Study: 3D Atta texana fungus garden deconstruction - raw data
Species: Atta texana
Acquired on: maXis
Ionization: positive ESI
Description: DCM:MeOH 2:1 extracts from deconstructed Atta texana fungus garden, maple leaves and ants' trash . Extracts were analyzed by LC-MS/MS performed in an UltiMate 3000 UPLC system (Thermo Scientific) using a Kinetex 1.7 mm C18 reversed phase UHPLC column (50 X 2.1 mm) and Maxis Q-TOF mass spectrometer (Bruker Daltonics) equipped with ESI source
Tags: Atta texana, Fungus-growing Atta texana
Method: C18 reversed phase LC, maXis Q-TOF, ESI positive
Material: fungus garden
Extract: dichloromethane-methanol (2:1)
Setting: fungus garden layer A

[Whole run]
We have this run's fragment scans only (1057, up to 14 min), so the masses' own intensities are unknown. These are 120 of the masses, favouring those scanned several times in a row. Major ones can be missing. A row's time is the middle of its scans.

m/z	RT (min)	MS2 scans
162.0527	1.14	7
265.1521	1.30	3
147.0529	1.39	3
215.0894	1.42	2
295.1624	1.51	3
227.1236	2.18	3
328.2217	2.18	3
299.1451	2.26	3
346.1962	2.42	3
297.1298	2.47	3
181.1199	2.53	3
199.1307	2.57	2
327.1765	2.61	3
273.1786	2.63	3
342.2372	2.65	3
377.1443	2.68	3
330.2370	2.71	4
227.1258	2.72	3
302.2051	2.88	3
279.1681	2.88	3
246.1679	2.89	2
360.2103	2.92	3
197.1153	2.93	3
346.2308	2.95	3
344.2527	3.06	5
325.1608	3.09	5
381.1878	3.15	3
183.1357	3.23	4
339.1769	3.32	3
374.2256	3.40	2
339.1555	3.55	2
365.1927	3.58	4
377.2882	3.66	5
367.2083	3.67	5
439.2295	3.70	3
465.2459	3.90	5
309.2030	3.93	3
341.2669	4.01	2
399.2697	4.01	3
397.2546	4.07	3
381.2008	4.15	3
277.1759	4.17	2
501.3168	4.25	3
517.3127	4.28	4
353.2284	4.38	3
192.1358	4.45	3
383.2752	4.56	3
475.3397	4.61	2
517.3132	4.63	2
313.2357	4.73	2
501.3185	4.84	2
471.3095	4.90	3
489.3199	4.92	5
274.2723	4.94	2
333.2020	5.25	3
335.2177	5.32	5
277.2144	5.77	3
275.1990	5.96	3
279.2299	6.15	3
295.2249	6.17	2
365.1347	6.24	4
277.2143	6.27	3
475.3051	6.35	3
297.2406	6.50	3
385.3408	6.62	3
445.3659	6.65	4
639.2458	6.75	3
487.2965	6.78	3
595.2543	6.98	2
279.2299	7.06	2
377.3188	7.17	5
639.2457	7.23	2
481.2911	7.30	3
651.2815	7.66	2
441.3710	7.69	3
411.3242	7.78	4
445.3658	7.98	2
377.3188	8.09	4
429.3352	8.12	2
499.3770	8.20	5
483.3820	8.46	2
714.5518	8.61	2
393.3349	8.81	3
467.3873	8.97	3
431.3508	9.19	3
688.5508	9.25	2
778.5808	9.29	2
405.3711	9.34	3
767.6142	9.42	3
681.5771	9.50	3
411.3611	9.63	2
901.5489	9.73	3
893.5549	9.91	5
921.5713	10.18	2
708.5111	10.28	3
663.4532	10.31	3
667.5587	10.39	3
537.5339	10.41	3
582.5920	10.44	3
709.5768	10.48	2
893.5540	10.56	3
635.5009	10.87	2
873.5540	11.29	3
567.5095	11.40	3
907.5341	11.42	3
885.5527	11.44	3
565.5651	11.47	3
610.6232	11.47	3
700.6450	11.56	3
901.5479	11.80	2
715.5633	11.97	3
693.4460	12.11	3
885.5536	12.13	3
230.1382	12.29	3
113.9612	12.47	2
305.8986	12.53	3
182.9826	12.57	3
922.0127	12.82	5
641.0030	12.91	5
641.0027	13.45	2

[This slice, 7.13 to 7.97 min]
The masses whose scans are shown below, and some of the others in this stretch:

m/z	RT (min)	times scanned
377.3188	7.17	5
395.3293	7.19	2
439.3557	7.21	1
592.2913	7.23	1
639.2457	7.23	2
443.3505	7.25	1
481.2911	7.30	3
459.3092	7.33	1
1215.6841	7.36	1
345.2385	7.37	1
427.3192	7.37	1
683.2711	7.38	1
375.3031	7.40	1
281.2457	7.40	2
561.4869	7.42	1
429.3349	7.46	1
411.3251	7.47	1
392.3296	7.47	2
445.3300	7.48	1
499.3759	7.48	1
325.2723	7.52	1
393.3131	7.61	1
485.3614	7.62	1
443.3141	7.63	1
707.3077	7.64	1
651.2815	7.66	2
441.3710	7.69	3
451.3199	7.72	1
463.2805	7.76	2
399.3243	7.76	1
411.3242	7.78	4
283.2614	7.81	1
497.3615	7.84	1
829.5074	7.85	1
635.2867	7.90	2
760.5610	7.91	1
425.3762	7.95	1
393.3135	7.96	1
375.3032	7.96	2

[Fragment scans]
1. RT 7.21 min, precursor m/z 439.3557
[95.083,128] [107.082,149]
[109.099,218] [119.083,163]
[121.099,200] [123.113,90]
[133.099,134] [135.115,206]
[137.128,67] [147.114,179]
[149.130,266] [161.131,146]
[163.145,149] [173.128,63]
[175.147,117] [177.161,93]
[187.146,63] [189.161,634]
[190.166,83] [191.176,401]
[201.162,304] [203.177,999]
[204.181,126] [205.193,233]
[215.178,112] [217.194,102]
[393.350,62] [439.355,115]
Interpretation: Ion formula C30H47O2+; adduct and structure open. This scan alone may not settle the call. Some main peaks are unassigned, so the spectrum may be mixed.

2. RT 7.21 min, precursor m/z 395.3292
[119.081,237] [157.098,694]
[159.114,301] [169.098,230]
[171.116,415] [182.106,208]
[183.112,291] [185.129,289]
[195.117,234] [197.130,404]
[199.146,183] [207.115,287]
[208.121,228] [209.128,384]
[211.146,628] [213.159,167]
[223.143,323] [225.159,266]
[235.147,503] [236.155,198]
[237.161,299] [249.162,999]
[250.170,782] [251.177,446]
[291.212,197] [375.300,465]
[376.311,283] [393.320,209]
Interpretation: Best ion formula, uncertain: C28H43O+. This ion alone may not settle the call. Some main peaks are unassigned, so the spectrum may be mixed.

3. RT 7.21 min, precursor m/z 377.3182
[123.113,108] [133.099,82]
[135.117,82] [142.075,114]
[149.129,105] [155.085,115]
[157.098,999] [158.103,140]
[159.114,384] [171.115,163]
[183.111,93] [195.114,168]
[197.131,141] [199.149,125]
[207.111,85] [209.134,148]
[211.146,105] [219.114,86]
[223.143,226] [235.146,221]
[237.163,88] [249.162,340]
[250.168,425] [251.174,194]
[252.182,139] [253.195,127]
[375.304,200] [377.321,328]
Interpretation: Ion formula C28H41+; adduct and structure open. This scan alone may not settle the call. Some main peaks are unassigned, so the spectrum may be mixed.

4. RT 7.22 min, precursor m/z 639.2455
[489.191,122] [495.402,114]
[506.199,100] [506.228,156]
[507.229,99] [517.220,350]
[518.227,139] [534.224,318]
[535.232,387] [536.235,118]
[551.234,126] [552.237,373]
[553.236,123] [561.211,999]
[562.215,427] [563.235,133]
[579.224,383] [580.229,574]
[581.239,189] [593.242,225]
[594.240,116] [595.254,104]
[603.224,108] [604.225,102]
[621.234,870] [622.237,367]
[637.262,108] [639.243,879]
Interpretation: C35H35N4O8+; most likely C35H34N4O8 as [M+H]+. No structure assigned.
Peaks:
- 639.243 precursor
- 621.234 C35H33N4O7+ loss of H2O
- 603.224 C35H31N4O6+ loss of 2 H2O
- 595.254 C34H35N4O6+ loss of CO2
- 593.242 C34H33N4O6+ loss of CH2O2
- 581.239 C33H33N4O6+ loss of C2H2O2
- 580.229 C33H32N4O6+•
- 579.224 C33H31N4O6+ loss of C2H4O2
- 552.237 C34H34NO6+ loss of CHN3O2
- 534.224 C29H32N3O7+
- 518.227 C29H32N3O6+
- 507.229 C32H31N2O4+

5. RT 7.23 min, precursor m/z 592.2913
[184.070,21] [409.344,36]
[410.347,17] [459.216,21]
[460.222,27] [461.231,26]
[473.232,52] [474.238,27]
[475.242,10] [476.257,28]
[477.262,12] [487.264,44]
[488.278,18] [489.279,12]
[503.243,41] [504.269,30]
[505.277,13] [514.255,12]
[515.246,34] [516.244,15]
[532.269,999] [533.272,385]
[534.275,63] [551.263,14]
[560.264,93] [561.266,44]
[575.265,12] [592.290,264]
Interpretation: C35H38N5O4+; most likely C35H37N5O4 as [M+H]+. No structure assigned. Likely class: Tetrapyrroles and derivatives.
Peaks:
- 592.290 precursor
- 560.264 C34H34N5O3+ loss of CH4O
- 532.269 C33H34N5O2+ loss of C2H4O2
- 503.243 C32H31N4O2+ loss of C3H7NO2
- 473.232 C31H29N4O+

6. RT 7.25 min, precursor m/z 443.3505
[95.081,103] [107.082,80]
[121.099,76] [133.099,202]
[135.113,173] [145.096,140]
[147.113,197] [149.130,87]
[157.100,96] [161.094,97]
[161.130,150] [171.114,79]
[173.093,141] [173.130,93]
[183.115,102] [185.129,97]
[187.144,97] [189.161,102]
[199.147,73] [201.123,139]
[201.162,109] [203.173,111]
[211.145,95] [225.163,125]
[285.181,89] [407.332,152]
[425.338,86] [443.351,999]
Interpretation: Best ion formula, uncertain: C29H47O3+. This scan alone may not settle the call. Some main peaks are unassigned, so the spectrum may be mixed.

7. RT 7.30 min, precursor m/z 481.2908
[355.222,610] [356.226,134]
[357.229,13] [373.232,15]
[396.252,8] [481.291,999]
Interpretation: Best ion formula, uncertain: C28H42NaO5+. This scan alone may not settle the call.

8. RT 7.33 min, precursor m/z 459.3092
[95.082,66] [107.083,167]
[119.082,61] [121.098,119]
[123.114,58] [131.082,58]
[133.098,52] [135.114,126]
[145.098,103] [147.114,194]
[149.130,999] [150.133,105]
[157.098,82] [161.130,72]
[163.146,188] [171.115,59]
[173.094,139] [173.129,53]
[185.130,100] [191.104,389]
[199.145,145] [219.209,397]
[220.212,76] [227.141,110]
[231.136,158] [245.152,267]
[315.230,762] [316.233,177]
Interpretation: Best ion formula, uncertain: C28H43O5+. This scan alone may not settle the call. Some main peaks are unassigned, so the spectrum may be mixed.

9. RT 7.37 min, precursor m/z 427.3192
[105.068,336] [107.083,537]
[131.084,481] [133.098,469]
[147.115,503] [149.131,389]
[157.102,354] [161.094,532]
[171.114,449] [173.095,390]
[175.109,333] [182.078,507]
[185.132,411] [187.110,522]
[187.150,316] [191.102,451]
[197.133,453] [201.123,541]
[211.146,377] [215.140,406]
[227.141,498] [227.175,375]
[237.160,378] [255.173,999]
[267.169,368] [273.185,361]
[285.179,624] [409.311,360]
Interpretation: Best ion formula, uncertain: C28H43O3+. Some main peaks are unassigned, so the spectrum may be mixed.

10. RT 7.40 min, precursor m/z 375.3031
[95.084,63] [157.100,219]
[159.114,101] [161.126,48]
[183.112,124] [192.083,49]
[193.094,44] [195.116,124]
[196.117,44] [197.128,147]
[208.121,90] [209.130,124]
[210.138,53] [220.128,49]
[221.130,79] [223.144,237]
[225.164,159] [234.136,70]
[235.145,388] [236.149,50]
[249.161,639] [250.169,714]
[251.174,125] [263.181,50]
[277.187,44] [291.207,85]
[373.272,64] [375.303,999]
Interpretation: Best ion formula, uncertain: C28H39+. This scan alone may not settle the call.

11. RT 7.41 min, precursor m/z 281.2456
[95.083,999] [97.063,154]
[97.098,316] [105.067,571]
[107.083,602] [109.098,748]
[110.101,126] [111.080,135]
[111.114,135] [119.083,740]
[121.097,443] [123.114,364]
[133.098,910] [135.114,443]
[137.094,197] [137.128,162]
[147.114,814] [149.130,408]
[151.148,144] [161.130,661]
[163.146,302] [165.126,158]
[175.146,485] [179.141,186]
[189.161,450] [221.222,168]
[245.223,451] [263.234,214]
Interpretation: Precursor loses H2O to 263.234.

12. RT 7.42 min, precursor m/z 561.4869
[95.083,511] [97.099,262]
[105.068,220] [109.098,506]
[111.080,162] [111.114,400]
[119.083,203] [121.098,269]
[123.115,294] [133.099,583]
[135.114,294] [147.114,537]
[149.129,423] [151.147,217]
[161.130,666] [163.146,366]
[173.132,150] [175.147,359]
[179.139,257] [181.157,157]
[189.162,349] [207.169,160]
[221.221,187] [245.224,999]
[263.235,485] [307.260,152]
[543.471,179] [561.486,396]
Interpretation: Ion formula C36H65O4+; adduct and structure open. This scan alone may not settle the call. Some main peaks are unassigned, so the spectrum may be mixed.

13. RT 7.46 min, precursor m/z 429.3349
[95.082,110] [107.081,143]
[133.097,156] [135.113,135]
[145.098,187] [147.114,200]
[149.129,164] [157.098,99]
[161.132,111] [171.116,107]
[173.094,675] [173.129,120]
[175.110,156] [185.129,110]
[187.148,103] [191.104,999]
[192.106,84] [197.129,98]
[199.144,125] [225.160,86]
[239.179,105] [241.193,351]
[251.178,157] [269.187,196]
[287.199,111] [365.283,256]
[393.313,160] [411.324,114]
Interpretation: Ion formula C28H45O3+; adduct and structure open. This scan alone may not settle the call. Some main peaks are unassigned, so the spectrum may be mixed.

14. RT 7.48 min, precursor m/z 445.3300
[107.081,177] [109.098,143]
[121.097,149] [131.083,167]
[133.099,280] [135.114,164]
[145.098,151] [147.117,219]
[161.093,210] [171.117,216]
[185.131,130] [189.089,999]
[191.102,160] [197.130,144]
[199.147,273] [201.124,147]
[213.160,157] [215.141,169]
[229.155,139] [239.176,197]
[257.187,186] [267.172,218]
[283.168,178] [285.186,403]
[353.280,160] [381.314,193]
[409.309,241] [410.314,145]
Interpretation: Best ion formula, uncertain: C28H45O4+. Some main peaks are unassigned, so the spectrum may be mixed.

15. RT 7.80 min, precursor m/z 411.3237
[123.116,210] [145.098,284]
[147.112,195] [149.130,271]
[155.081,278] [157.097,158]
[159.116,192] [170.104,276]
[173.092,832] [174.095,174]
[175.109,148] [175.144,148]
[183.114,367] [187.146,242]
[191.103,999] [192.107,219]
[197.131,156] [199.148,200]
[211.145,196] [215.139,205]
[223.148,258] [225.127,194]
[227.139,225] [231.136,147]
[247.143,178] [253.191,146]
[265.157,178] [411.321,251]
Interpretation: Ion formula C28H43O2+; adduct and structure open. This scan alone may not settle the call. Some main peaks are unassigned, so the spectrum may be mixed.

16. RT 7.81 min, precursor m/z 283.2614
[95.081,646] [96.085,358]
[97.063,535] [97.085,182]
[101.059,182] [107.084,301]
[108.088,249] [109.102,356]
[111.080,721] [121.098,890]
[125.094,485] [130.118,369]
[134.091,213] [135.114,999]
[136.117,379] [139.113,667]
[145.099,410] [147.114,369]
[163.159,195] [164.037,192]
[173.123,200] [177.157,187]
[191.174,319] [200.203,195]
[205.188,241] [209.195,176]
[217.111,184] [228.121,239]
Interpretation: Ion formula C18H35O2+; adduct and structure open. This scan alone may not settle the call. Some main peaks are unassigned, so the spectrum may be mixed.

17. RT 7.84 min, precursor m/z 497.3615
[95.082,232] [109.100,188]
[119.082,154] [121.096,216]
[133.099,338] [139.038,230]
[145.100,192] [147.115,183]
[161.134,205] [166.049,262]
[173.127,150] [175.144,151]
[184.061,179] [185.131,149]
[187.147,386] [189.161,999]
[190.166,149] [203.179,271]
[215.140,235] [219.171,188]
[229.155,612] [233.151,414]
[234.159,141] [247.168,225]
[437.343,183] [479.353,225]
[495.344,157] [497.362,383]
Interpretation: Ion formula C32H49O4+; adduct and structure open. This scan alone may not settle the call. Some main peaks are unassigned, so the spectrum may be mixed.

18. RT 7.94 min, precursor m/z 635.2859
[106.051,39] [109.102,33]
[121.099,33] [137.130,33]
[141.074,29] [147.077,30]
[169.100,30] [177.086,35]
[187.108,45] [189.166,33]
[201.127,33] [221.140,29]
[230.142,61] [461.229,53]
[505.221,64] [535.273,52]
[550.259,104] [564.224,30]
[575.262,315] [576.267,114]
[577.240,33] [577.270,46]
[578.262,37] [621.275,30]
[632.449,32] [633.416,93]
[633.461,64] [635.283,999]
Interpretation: Best ion formula, uncertain: C37H39N4O6+. This scan alone may not settle the call.
Peaks:
- 635.283 precursor
- 578.262 C35H36N3O5+ loss of C2H3NO
- 575.262 C35H35N4O4+ loss of C2H4O2
- 550.259 C35H36NO5+ loss of C2H3N3O
- 535.273 C33H35N4O3+
- 505.221 C31H29N4O3+
- 461.229 C27H31N3O4+•
- 230.142 C14H18N2O+•
- 201.127 C14H17O+
- 187.108 C8H15N2O3+
- 177.086 C6H13N2O4+
- 169.100 C13H13+
- 147.077 C5H11N2O3+
- 109.102 C8H13+
- 106.051 C3H8NO3+

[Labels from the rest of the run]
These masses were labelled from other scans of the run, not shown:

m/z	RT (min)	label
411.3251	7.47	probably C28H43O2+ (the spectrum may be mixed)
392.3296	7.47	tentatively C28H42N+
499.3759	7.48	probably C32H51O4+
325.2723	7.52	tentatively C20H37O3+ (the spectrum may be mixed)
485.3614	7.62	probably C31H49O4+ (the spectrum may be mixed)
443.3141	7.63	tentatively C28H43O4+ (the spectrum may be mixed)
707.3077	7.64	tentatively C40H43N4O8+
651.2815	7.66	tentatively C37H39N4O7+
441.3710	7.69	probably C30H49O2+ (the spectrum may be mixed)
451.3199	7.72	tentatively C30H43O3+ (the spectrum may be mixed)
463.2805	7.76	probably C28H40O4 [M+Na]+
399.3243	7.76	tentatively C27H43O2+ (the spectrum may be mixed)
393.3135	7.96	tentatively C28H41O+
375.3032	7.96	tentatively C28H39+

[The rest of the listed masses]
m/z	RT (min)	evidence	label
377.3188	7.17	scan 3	probably C28H41+ (the spectrum may be mixed)
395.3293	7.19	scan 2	tentatively C28H43O+ (the spectrum may be mixed)
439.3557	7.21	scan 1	probably C30H47O2+ (the spectrum may be mixed)
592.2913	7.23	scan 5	probably C35H37N5O4 [M+H]+
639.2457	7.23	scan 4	probably C35H34N4O8 [M+H]+
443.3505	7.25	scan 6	tentatively C29H47O3+ (the spectrum may be mixed)
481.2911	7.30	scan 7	tentatively C28H42NaO5+
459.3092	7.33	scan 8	tentatively C28H43O5+ (the spectrum may be mixed)
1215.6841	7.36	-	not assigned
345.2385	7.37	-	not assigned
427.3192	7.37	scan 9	tentatively C28H43O3+ (the spectrum may be mixed)
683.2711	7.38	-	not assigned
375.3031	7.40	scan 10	tentatively C28H39+
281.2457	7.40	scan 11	not assigned
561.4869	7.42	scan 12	probably C36H65O4+ (the spectrum may be mixed)
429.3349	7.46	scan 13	probably C28H45O3+ (the spectrum may be mixed)
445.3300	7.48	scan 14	tentatively C28H45O4+ (the spectrum may be mixed)
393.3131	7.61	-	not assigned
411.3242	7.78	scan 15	probably C28H43O2+ (the spectrum may be mixed)
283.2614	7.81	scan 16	probably C18H35O2+ (the spectrum may be mixed)
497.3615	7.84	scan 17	probably C32H49O4+ (the spectrum may be mixed)
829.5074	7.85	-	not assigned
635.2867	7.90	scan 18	tentatively C37H39N4O6+
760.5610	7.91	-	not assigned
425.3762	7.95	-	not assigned